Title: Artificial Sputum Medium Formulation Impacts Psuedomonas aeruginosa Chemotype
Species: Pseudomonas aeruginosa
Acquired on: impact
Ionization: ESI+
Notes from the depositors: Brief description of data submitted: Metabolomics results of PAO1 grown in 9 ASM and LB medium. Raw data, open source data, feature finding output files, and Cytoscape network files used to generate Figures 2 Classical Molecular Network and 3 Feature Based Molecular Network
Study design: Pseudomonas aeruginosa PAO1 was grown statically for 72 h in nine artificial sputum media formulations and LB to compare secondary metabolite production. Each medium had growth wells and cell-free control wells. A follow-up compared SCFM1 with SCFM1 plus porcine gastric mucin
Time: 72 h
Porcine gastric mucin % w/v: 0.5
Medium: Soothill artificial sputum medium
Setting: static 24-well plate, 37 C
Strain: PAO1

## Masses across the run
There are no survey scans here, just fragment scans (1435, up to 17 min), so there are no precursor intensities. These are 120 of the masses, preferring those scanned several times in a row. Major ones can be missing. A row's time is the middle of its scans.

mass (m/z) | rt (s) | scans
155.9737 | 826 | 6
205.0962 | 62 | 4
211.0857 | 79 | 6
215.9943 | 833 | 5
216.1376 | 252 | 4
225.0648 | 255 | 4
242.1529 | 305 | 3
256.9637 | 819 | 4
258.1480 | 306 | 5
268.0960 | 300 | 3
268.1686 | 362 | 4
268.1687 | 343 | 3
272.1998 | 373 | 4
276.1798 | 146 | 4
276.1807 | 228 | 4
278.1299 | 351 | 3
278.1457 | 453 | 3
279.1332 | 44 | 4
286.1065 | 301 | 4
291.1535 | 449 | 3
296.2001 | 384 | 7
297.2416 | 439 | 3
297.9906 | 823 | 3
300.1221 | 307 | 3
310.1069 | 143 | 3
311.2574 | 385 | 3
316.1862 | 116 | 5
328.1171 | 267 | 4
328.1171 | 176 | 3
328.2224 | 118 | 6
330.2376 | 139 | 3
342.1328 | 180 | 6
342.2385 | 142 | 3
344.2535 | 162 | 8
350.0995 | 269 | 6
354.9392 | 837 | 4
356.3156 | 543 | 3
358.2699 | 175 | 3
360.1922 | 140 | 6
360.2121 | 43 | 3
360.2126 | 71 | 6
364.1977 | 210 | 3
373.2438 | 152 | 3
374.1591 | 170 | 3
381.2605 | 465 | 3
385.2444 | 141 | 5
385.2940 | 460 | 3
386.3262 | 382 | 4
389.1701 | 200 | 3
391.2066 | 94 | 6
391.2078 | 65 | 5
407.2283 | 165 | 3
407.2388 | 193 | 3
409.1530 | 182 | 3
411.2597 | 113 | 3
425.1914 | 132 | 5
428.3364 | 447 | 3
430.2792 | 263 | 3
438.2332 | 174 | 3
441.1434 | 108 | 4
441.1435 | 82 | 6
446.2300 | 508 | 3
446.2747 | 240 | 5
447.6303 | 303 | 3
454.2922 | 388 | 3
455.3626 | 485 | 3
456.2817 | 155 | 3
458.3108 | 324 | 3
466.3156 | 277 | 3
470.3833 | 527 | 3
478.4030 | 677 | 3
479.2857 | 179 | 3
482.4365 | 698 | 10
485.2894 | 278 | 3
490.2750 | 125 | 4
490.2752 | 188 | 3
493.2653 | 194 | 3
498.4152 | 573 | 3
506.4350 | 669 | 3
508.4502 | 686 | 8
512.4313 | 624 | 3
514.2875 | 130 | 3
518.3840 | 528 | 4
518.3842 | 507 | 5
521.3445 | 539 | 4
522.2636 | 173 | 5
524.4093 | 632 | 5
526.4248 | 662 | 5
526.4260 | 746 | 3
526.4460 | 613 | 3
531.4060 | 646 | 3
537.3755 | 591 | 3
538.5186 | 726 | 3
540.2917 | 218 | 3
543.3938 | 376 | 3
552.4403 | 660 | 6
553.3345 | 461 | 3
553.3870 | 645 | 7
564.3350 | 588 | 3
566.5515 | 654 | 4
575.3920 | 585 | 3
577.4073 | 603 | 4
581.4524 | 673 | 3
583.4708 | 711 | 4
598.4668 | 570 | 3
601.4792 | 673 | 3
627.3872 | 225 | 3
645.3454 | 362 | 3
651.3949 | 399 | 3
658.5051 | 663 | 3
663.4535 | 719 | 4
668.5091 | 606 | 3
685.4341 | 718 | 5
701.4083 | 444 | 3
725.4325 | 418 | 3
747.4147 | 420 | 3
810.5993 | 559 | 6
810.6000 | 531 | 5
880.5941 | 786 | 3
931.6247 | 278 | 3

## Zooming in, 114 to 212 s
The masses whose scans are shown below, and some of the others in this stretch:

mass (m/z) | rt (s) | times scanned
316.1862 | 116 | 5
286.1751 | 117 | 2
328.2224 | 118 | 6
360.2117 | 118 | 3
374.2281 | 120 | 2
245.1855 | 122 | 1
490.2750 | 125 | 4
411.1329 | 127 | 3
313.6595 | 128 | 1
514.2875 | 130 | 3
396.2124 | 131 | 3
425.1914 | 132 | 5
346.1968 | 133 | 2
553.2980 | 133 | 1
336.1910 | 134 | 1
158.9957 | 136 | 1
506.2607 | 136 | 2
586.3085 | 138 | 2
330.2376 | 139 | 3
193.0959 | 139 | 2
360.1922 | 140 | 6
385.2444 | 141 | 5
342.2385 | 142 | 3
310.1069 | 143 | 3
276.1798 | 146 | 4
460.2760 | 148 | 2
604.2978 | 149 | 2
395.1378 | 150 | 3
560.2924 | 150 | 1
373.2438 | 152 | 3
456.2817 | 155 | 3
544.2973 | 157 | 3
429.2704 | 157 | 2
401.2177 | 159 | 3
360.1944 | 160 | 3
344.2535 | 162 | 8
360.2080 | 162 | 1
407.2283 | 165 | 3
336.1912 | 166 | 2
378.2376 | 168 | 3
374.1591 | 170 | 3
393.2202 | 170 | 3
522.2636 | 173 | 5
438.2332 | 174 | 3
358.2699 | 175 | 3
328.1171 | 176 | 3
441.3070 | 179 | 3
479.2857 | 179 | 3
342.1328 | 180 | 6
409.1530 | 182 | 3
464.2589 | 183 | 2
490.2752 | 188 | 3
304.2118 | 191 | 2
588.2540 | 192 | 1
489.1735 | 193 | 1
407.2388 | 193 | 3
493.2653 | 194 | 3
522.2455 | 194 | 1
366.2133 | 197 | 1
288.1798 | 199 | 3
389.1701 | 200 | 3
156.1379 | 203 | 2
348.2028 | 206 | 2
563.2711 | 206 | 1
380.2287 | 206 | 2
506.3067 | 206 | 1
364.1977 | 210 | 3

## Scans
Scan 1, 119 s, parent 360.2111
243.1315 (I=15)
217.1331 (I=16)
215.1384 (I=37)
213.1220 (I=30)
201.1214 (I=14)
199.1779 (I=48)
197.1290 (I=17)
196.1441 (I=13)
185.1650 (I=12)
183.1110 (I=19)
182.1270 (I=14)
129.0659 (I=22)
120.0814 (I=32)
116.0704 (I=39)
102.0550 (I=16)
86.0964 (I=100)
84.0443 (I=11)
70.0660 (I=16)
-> Likely formula C16H29N3O6 ([M+H]+, ion C16H30N3O6+). A better scan would help confirm this. Confidence 0.90.
Fragment ions:
- 70.0660 = C4H8N+
- 84.0443 = C4H6NO+
- 86.0964 = C5H12N+
- 102.0550 = C4H8NO2+
- 116.0704 = C5H10NO2+
- 120.0814 = C8H10N+
- 129.0659 = C5H9N2O2+
- 182.1270 = C9H16N3O+
- 183.1110 = C9H15N2O2+
- 185.1650 = C10H21N2O+
- 196.1441 = C10H18N3O+
- 197.1290 = C10H17N2O2+
- 201.1214 = C9H17N2O3+
- 213.1220 = C10H17N2O3+
- 215.1384 = C10H19N2O3+
- 217.1331 = C13H17N2O+

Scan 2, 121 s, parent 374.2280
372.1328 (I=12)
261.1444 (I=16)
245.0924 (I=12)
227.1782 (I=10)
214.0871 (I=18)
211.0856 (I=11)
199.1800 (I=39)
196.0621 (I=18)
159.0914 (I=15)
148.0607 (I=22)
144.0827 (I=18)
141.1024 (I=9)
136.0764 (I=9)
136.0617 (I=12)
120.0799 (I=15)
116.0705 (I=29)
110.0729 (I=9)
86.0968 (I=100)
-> Best ion formula, uncertain: C17H32N3O6+. A better scan would help confirm this. Confidence 0.71.
Fragment ions:
- 86.0968 = C5H12N+
- 116.0705 = C5H10NO2+
- 120.0799 = C8H10N+
- 136.0617 = C7H8N2O+•
- 141.1024 = C7H13N2O+
- 148.0607 = C5H10NO4+
- 159.0914 = C10H11N2+
- 196.0621 = C12H8N2O+•
- 199.1800 = C11H23N2O+
- 261.1444 = C11H21N2O5+
Possible structures for C17H31N3O6 [M+H]+ (probability):
- 14% Leu-Leu-Glu, CC(C)CC(N)C(=O)NC(CC(C)C)C(=O)NC(CCC(=O)O)C(=O)O
- 8% Ile-Ile-Glu, CCC(C)C(N)C(=O)NC(C(=O)NC(CCC(=O)O)C(=O)O)C(C)CC
- 4% Ile-Leu-Glu, CCC(C)C(N)C(=O)NC(CC(C)C)C(=O)NC(CCC(=O)O)C(=O)O
- 3% Leu-Ile-Glu, CCC(C)C(NC(=O)C(N)CC(C)C)C(=O)NC(CCC(=O)O)C(=O)O
- 71% other

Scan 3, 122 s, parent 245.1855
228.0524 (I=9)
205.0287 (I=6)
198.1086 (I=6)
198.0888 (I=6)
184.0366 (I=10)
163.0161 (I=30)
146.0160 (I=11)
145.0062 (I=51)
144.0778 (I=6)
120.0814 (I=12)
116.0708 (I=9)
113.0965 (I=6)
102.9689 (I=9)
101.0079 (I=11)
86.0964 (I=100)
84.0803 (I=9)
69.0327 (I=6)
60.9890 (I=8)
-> Likely formula C12H24N2O3 ([M+H]+, ion C12H25N2O3+). Much of the strong signal is not assigned to this ion.

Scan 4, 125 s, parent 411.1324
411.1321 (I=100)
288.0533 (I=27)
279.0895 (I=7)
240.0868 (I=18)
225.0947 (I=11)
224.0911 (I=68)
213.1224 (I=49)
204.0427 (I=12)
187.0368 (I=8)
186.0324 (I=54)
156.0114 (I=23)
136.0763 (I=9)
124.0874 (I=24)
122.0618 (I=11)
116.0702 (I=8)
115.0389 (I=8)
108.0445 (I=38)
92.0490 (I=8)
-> Likely formula C17H22N4O6S ([M+H]+, ion C17H23N4O6S+). Confidence 0.86.
Fragment ions:
- 92.0490 = C6H6N+
- 108.0445 = C6H6NO+
- 115.0389 = C5H7O3+
- 116.0702 = C5H10NO2+
- 124.0874 = C6H10N3+
- 136.0763 = C8H10NO+
- 156.0114 = C6H6NO2S+
- 213.1224 = C10H17N2O3+
- 224.0911 = C11H14NO4+
- 240.0868 = C11H14NO5+
- 288.0533 = C11H14NO6S+
- 411.1321 = precursor
Possible structures for C17H22N4O6S [M+H]+ (probability):
- 17% Cc1cc(C)nc(NS(=O)(=O)c2ccc(NC3OCC(O)C(O)C3O)cc2)n1 (in silico)
- 83% other

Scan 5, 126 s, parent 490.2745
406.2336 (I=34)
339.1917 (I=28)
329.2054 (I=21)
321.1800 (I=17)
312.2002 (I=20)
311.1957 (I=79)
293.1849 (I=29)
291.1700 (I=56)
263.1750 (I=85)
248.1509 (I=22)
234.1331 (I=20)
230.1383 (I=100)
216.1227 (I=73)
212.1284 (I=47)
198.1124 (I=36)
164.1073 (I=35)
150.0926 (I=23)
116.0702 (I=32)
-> Likely formula C22H39N3O9 ([M+H]+, ion C22H40N3O9+). Confidence 0.89.
Fragment ions:
- 116.0702 = C5H10NO2+
- 164.1073 = C10H14NO+
- 198.1124 = C10H16NO3+
- 212.1284 = C11H18NO3+
- 216.1227 = C10H18NO4+
- 230.1383 = C11H20NO4+
- 234.1331 = C10H20NO5+
- 248.1509 = C14H20N2O2+•
- 263.1750 = C15H23N2O2+
- 293.1849 = C16H25N2O3+
- 311.1957 = C16H27N2O4+
- 329.2054 = C16H29N2O5+
- 339.1917 = C17H27N2O5+
- 406.2336 = C21H32N3O5+

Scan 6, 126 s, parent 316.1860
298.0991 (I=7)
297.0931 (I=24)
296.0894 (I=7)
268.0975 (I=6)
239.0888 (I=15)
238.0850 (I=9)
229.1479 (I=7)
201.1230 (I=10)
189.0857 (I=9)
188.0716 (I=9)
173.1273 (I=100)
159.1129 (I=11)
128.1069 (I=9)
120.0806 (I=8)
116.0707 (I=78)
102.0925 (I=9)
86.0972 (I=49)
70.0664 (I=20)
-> Likely formula C14H25N3O5 ([M+H]+, ion C14H26N3O5+). A better scan would help confirm this. Confidence 0.92.
Fragment ions:
- 86.0972 = C5H12N+
- 116.0707 = C5H10NO2+
- 120.0806 = C8H10N+
- 128.1069 = C7H14NO+
- 159.1129 = C7H15N2O2+
- 173.1273 = C8H17N2O2+
- 189.0857 = C7H13N2O4+
- 201.1230 = C9H17N2O3+
Possible structures for C14H25N3O5 [M+H]+ (probability):
- 8% Ser-Leu-Pro, CC(C)CC(NC(=O)C(N)CO)C(=O)N1CCCC1C(=O)O
- 8% Ser-Ile-Pro, CCC(C)C(NC(=O)C(N)CO)C(=O)N1CCCC1C(=O)O
- 4% Leu-Ser-Pro, CC(C)CC(N)C(=O)NC(CO)C(=O)N1CCCC1C(=O)O
- 4% Thr-Val-Pro, CC(C)C(NC(=O)C(N)C(C)O)C(=O)N1CCCC1C(=O)O
- 76% other

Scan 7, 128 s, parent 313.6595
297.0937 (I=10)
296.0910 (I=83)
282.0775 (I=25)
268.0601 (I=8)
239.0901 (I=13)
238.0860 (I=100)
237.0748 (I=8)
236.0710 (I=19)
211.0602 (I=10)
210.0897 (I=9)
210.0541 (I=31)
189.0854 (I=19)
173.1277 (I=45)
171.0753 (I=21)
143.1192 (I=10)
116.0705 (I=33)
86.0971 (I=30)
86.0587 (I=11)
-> Small ions: 86.0971 C5H12N+, 86.0587 C4H8NO+.

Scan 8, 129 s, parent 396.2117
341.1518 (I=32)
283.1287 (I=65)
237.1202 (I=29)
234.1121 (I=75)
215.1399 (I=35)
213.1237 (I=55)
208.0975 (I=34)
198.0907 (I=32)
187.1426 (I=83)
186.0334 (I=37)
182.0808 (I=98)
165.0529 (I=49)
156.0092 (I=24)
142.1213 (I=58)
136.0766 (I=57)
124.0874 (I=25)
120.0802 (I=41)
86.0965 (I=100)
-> Tentatively Thr-Leu-Tyr, CC(C)CC(NC(=O)C(N)C(C)O)C(=O)NC(Cc1ccc(O)cc1)C(=O)O or a related isomer (C19H29N3O6, [M+H]+). Confidence 0.51.
Fragment ions:
- 86.0965 = C5H12N+
- 120.0802 = C8H10N+
- 124.0874 = C6H10N3+
- 142.1213 = C8H16NO+
- 165.0529 = C7H7N3O2+•
- 182.0808 = C9H12NO3+
- 187.1426 = C9H19N2O2+
- 198.0907 = C13H12NO+
- 208.0975 = C11H14NO3+
- 213.1237 = C10H17N2O3+
- 215.1399 = C13H17N3+•
- 234.1121 = C13H16NO3+
- 283.1287 = C13H19N2O5+

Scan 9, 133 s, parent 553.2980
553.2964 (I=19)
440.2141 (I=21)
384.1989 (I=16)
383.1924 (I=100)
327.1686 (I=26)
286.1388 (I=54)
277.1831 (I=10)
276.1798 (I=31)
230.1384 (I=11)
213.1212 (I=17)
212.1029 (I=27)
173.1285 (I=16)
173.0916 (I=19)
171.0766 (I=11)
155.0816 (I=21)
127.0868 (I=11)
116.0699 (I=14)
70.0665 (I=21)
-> Likely formula C25H40N6O8 ([M+H]+, ion C25H41N6O8+). Confidence 0.75.
Fragment ions:
- 116.0699 = C5H10NO2+
- 127.0868 = C6H11N2O+
- 155.0816 = C7H11N2O2+
- 171.0766 = C7H11N2O3+
- 173.0916 = C7H13N2O3+
- 173.1285 = C8H17N2O2+
- 212.1029 = C9H14N3O3+
- 213.1212 = C8H15N5O2+•
- 286.1388 = C12H20N3O5+
- 327.1686 = C19H23N2O3+
- 383.1924 = C17H27N4O6+
- 553.2964 = precursor
Possible structures for C25H40N6O8 [M+H]+ (probability):
- 7% CC(C)CC(N)C(=O)NCC(=O)N1CCCC1C(=O)N1CC(O)CC1C(=O)NCC(=O)N1CCCC1C(=O)O (in silico)
- 3% CCC(C)C(N)C(=O)NCC(=O)N1CCCC1C(=O)N1CC(O)CC1C(=O)NCC(=O)N1CCCC1C(=O)O (in silico)
- 90% other

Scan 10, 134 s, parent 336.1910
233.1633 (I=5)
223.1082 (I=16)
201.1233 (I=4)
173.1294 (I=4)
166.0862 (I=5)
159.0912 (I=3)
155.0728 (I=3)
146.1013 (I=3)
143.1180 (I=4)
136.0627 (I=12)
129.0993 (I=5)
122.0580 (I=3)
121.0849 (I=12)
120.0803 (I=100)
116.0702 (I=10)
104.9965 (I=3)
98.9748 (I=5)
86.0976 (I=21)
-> Best ion formula, uncertain: C17H26N3O4+. Confidence 0.51.
Fragment ions:
- 116.0702 = C5H10NO2+
- 120.0803 = C8H10N+
- 136.0627 = C7H8N2O+•
- 143.1180 = C7H15N2O+
- 166.0862 = C9H12NO2+
- 201.1233 = C9H17N2O3+
- 223.1082 = C11H15N2O3+
- 233.1633 = C14H21N2O+
Possible structures for C17H25N3O4 [M+H]+ (probability):
- 15% Gly-Leu-Phe, CC(C)CC(NC(=O)CN)C(=O)NC(Cc1ccccc1)C(=O)O
- 9% Leu-Phe-Gly, CC(C)CC(N)C(=O)NC(Cc1ccccc1)C(=O)NCC(=O)O
- 7% Leu-Gly-Phe, CC(C)CC(N)C(=O)NCC(=O)NC(Cc1ccccc1)C(=O)O
- 69% other

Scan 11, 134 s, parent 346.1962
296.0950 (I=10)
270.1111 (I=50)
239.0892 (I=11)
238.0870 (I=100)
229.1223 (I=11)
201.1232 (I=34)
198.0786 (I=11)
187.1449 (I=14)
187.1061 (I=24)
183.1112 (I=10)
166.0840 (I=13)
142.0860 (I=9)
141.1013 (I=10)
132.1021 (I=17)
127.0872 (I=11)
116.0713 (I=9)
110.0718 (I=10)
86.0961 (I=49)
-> Likely formula C15H27N3O6 ([M+H]+, ion C15H28N3O6+).

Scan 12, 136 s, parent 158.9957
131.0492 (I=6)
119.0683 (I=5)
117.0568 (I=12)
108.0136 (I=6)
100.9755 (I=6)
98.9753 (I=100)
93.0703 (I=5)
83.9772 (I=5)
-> Mass differences fit C2H4O2 to 98.9753.

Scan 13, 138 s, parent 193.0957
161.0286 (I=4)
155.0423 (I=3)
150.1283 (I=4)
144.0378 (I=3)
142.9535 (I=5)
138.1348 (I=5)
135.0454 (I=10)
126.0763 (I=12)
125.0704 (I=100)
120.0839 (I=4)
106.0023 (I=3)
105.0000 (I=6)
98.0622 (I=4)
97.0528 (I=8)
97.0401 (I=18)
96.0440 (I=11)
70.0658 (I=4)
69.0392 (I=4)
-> Likely formula C10H12N2O2 ([M+H]+, ion C10H13N2O2+). A better scan would help confirm this. Confidence 0.73.
Fragment ions:
- 96.0440 = C5H6NO+ (loss of C5H7NO)
- 97.0401 = C4H5N2O+ (loss of C6H8O)
- 125.0704 = C6H9N2O+ (loss of C4H4O)

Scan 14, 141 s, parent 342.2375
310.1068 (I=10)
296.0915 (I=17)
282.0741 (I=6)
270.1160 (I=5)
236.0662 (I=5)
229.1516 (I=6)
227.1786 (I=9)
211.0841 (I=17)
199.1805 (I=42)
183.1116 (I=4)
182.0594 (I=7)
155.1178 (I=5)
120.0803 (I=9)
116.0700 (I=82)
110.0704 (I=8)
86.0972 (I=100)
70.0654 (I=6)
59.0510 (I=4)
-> Tentatively Ile-Ile-Pro, CCC(C)C(N)C(=O)NC(C(=O)N1CCCC1C(=O)O)C(C)CC or a related isomer (C17H31N3O4, [M+H]+). Confidence 0.52. Likely class: Carboxylic acids and derivatives.
Fragment ions:
- 70.0654 = C4H8N+
- 86.0972 = C5H12N+
- 110.0704 = C5H8N3+
- 116.0700 = C5H10NO2+
- 120.0803 = C8H10N+
- 155.1178 = C8H15N2O+
- 182.0594 = C12H8NO+
- 183.1116 = C9H15N2O2+
- 199.1805 = C11H23N2O+
- 211.0841 = C10H13NO4+•
Possible structures for C17H31N3O4 [M+H]+ (probability):
- 24% Ile-Ile-Pro, CCC(C)C(N)C(=O)NC(C(=O)N1CCCC1C(=O)O)C(C)CC
- 8% Ile-Leu-Pro, CCC(C)C(N)C(=O)NC(CC(C)C)C(=O)N1CCCC1C(=O)O
- 5% Leu-Ile-Pro, CCC(C)C(NC(=O)C(N)CC(C)C)C(=O)N1CCCC1C(=O)O
- 5% Leu-Leu-Pro, CC(C)CC(N)C(=O)NC(CC(C)C)C(=O)N1CCCC1C(=O)O
- 58% other

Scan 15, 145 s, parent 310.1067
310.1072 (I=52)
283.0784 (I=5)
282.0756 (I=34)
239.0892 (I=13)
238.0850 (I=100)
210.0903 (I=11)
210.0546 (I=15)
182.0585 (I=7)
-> Best ion formula, uncertain: C18H16NO4+. Confidence 0.58.
Fragment ions:
- 182.0585 = C12H8NO+
- 210.0546 = C13H8NO2+
- 210.0903 = C14H12NO+
- 238.0850 = C15H12NO2+ (loss of C3H4O2)
- 282.0756 = C16H12NO4+ (loss of C2H4)
- 310.1072 = precursor

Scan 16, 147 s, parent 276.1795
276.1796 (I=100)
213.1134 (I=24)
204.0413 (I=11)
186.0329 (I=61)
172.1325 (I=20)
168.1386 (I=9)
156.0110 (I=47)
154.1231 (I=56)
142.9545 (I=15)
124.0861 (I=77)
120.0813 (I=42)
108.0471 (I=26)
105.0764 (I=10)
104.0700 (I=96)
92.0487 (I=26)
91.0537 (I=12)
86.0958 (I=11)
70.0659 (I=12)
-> Best ion formula, uncertain: C13H26NO5+. Confidence 0.50.
Fragment ions:
- 70.0659 = C4H8N+
- 86.0958 = C5H12N+
- 91.0537 = C7H7+
- 92.0487 = C6H6N+
- 104.0700 = C4H10NO2+
- 120.0813 = C8H10N+
- 154.1231 = C9H16NO+
- 168.1386 = C10H18NO+
- 172.1325 = C9H18NO2+
- 276.1796 = precursor

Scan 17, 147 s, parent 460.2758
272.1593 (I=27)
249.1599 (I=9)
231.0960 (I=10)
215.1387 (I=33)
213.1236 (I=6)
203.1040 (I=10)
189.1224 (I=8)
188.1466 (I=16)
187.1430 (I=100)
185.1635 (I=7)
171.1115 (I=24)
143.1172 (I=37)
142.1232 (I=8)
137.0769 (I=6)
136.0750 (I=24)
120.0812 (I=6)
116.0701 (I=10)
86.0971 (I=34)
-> Best ion formula, uncertain: C20H38N5O7+. Confidence 0.50.
Fragment ions:
- 86.0971 = C5H12N+
- 116.0701 = C5H10NO2+
- 120.0812 = C8H10N+
- 136.0750 = C8H10NO+
- 142.1232 = C8H16NO+
- 143.1172 = C7H15N2O+
- 171.1115 = C8H15N2O2+
- 185.1635 = C10H21N2O+
- 187.1430 = C9H19N2O2+
- 189.1224 = C8H17N2O3+
- 203.1040 = C11H13N3O+•
- 213.1236 = C10H17N2O3+
- 215.1387 = C10H19N2O3+
- 231.0960 = C9H15N2O5+
- 249.1599 = C14H21N2O2+
- 272.1593 = C12H22N3O4+

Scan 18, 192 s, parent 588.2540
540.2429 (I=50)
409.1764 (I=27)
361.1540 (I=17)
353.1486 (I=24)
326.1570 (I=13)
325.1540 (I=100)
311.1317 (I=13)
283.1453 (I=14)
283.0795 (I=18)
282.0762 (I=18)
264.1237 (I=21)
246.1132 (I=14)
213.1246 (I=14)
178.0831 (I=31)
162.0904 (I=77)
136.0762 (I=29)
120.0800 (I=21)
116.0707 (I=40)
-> Small ions: 136.0762 C8H10NO+, 120.0800 C8H10N+, 116.0707 C5H10NO2+. Tentative formulas, best first: C27H43NO11P+ 0.23.

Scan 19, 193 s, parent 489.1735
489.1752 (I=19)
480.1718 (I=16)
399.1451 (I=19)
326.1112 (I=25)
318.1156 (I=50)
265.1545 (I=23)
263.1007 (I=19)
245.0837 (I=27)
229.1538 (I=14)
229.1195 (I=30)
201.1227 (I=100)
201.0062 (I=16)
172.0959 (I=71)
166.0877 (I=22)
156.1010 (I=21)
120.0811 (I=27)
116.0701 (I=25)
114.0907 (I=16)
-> Small ions: 120.0811 C8H10N+, 116.0701 C5H10NO2+.

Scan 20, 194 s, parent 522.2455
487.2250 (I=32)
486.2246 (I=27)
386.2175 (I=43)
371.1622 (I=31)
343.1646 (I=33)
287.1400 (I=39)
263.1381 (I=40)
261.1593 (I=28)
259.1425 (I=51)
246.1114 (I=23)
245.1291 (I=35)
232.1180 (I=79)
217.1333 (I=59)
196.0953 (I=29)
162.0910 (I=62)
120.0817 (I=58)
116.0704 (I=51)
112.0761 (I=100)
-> Likely formula C25H35N3O9 ([M+H]+, ion C25H36N3O9+). Confidence 0.85.
Fragment ions:
- 112.0761 = C6H10NO+
- 116.0704 = C5H10NO2+
- 162.0910 = C10H12NO+
- 196.0953 = C10H14NO3+
- 217.1333 = C13H17N2O+
- 232.1180 = C10H18NO5+
- 245.1291 = C14H17N2O2+
- 246.1114 = C14H16NO3+
- 259.1425 = C15H19N2O2+
- 261.1593 = C15H21N2O2+
- 263.1381 = C14H19N2O3+
- 287.1400 = C16H19N2O3+
- 343.1646 = C19H23N2O4+
- 371.1622 = C23H21N3O2+•
- 386.2175 = C19H32NO7+
- 486.2246 = C25H32N3O7+ (loss of 2 H2O)
Possible structures for C25H35N3O9 [M+H]+ (probability):
- 16% O=C(CN1CCCC1C(=O)NC(Cc1ccccc1)C(=O)N1CCCC1C(=O)O)C(O)C(O)C(O)CO (in silico)
- 84% other

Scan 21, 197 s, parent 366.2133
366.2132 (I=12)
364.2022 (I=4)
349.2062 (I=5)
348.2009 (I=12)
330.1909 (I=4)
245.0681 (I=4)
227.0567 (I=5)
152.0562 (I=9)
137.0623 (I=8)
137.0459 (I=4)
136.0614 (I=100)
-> Best ion formula, uncertain: C17H28N5O4+. Confidence 0.72.
Fragment ions:
- 136.0614 = C5H6N5+
- 137.0459 = C5H5N4O+
- 152.0562 = C5H6N5O+
- 348.2009 = C17H26N5O3+ (loss of H2O)
- 366.2132 = precursor

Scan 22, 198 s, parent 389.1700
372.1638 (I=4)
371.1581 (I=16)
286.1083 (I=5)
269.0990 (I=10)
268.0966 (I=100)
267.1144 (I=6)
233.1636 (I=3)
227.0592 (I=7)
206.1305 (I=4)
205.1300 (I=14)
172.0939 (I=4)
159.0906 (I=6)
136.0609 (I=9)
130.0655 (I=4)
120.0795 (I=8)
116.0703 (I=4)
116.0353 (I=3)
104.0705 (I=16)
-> Tentatively O=C(NC(CO)(CO)CO)c1cc2cc3c4c(c2oc1=O)CCCN4CCC3 (C20H24N2O6, [M+H]+). Confidence 0.58.
Fragment ions:
- 104.0705 = C4H10NO2+
- 120.0795 = C8H10N+
- 130.0655 = C9H8N+
- 136.0609 = C4H10NO4+
- 159.0906 = C10H11N2+
- 268.0966 = C16H14NO3+
- 286.1083 = C16H16NO4+
- 371.1581 = C20H23N2O5+ (loss of H2O)
Possible structures for C20H24N2O6 [M+H]+ (probability):
- 58% O=C(NC(CO)(CO)CO)c1cc2cc3c4c(c2oc1=O)CCCN4CCC3
- 42% other

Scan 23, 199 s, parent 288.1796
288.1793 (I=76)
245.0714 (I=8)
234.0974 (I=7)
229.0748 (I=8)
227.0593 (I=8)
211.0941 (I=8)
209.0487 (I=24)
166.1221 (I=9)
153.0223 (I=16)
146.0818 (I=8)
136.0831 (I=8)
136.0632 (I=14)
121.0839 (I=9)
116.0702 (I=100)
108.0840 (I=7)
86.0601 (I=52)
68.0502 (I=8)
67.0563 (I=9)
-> Best ion formula, uncertain: C14H26NO5+. Confidence 0.56.
Fragment ions:
- 68.0502 = C4H6N+
- 86.0601 = C4H8NO+
- 116.0702 = C5H10NO2+
- 146.0818 = C6H12NO3+
- 166.1221 = C10H16NO+
- 288.1793 = precursor

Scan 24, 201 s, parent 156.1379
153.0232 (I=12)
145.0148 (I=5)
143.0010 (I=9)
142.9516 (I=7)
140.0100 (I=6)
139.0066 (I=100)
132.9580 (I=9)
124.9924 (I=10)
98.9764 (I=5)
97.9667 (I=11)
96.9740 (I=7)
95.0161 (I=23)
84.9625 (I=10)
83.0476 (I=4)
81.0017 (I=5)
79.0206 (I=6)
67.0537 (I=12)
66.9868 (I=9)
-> Best ion formula, uncertain: C9H18NO+. A better scan would help confirm this. Much of the strong signal is not assigned to this ion.

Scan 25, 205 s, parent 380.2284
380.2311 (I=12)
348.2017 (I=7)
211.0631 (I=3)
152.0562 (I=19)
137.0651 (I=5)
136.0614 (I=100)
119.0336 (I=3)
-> No confident match or formula.

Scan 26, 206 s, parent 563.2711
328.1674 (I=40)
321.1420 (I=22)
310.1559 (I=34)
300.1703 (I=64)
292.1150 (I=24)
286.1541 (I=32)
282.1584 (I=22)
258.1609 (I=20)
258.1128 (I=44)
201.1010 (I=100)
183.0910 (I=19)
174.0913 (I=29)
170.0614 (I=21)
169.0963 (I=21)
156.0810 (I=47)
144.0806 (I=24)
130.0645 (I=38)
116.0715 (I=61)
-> Small ions: 156.0810 C11H10N+, 144.0806 C10H10N+, 130.0645 C9H8N+.

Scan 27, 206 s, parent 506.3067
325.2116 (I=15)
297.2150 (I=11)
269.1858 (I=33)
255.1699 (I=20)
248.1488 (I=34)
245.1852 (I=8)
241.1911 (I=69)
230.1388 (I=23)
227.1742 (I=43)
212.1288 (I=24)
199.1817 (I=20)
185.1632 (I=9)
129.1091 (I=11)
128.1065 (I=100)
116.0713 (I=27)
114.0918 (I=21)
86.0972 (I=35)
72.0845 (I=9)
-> Best ion formula, uncertain: C23H44N3O9+. Confidence 0.73.
Fragment ions:
- 86.0972 = C5H12N+
- 114.0918 = C6H12NO+
- 116.0713 = C5H10NO2+
- 128.1065 = C7H14NO+
- 185.1632 = C10H21N2O+
- 212.1288 = C11H18NO3+
- 227.1742 = C12H23N2O2+
- 230.1388 = C11H20NO4+
- 241.1911 = C13H25N2O2+
- 245.1852 = C12H25N2O3+
- 248.1488 = C11H22NO5+
- 255.1699 = C13H23N2O3+
- 269.1858 = C14H25N2O3+
- 297.2150 = C16H29N2O3+
- 325.2116 = C17H29N2O4+

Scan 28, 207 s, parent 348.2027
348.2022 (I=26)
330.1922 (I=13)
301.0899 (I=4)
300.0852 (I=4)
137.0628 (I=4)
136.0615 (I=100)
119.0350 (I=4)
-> Likely formula C17H25N5O3 ([M+H]+, ion C17H26N5O3+). Confidence 0.81.
Fragment ions:
- 136.0615 = C5H6N5+
- 330.1922 = C17H24N5O2+ (loss of H2O)
- 348.2022 = precursor

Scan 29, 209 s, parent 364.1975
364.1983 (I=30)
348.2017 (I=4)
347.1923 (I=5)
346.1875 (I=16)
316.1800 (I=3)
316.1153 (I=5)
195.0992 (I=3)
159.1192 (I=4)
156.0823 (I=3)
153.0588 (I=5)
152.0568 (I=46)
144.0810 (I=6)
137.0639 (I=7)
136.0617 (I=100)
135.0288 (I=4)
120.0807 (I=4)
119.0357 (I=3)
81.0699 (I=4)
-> Best ion formula, uncertain: C17H26N5O4+. Confidence 0.79.
Fragment ions:
- 136.0617 = C5H6N5+
- 144.0810 = C10H10N+
- 152.0568 = C5H6N5O+
- 346.1875 = C17H24N5O3+ (loss of H2O)
- 364.1983 = precursor

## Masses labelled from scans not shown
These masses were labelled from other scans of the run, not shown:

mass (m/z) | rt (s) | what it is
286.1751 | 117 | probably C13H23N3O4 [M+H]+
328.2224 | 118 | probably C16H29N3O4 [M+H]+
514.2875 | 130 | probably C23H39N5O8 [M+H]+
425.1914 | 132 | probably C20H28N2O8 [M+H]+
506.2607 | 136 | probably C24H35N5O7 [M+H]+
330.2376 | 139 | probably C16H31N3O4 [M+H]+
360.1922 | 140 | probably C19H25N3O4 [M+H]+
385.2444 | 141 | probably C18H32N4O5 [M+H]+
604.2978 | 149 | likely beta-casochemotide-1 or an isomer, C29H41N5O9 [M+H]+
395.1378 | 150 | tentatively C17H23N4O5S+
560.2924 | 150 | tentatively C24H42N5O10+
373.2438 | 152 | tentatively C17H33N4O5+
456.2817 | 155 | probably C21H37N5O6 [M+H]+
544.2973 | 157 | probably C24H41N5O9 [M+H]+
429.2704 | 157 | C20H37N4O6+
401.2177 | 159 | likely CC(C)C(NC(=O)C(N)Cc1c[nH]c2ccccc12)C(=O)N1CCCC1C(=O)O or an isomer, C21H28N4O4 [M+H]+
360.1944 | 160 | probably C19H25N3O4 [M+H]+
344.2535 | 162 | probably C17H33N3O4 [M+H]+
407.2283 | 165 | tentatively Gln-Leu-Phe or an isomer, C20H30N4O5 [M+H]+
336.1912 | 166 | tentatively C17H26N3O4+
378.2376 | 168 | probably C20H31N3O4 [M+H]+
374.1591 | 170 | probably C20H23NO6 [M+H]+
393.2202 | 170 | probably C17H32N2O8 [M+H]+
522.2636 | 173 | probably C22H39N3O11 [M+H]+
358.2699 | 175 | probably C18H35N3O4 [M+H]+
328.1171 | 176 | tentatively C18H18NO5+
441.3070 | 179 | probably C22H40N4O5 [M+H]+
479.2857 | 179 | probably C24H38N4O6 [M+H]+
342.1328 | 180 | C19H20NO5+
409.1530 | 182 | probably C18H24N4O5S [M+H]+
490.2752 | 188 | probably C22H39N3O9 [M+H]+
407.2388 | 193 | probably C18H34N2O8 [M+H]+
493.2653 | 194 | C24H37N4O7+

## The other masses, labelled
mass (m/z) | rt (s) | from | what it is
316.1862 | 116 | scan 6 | probably C14H25N3O5 [M+H]+
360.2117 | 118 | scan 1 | probably C16H29N3O6 [M+H]+
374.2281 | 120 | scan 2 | tentatively C17H32N3O6+
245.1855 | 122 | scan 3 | probably C12H24N2O3 [M+H]+ (the spectrum may be mixed)
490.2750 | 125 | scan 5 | probably C22H39N3O9 [M+H]+
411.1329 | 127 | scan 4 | probably C17H22N4O6S [M+H]+
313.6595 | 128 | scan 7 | no label
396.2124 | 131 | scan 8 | tentatively Thr-Leu-Tyr or an isomer, C19H29N3O6 [M+H]+
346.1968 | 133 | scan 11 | probably C15H27N3O6 [M+H]+
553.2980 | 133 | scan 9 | probably C25H40N6O8 [M+H]+
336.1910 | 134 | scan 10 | tentatively C17H26N3O4+
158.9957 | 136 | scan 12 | no label
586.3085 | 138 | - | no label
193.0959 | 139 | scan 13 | probably C10H12N2O2 [M+H]+
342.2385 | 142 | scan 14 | tentatively Ile-Ile-Pro or an isomer, C17H31N3O4 [M+H]+
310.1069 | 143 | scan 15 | tentatively C18H16NO4+
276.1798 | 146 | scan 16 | tentatively C13H26NO5+
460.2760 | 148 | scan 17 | tentatively C20H38N5O7+
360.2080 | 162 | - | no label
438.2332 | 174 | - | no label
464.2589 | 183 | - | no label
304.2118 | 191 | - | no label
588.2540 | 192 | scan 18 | no label
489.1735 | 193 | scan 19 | no label
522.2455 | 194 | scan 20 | probably C25H35N3O9 [M+H]+
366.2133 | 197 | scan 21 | tentatively C17H28N5O4+
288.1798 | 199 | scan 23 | tentatively C14H26NO5+
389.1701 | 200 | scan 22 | tentatively O=C(NC(CO)(CO)CO)c1cc2cc3c4c(c2oc1=O)CCCN4CCC3, C20H24N2O6 [M+H]+
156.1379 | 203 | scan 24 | tentatively C9H18NO+ (the spectrum may be mixed)
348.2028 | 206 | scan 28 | probably C17H25N5O3 [M+H]+
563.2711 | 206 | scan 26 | no label
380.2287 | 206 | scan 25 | no label
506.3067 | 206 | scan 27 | tentatively C23H44N3O9+
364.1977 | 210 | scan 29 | tentatively C17H26N5O4+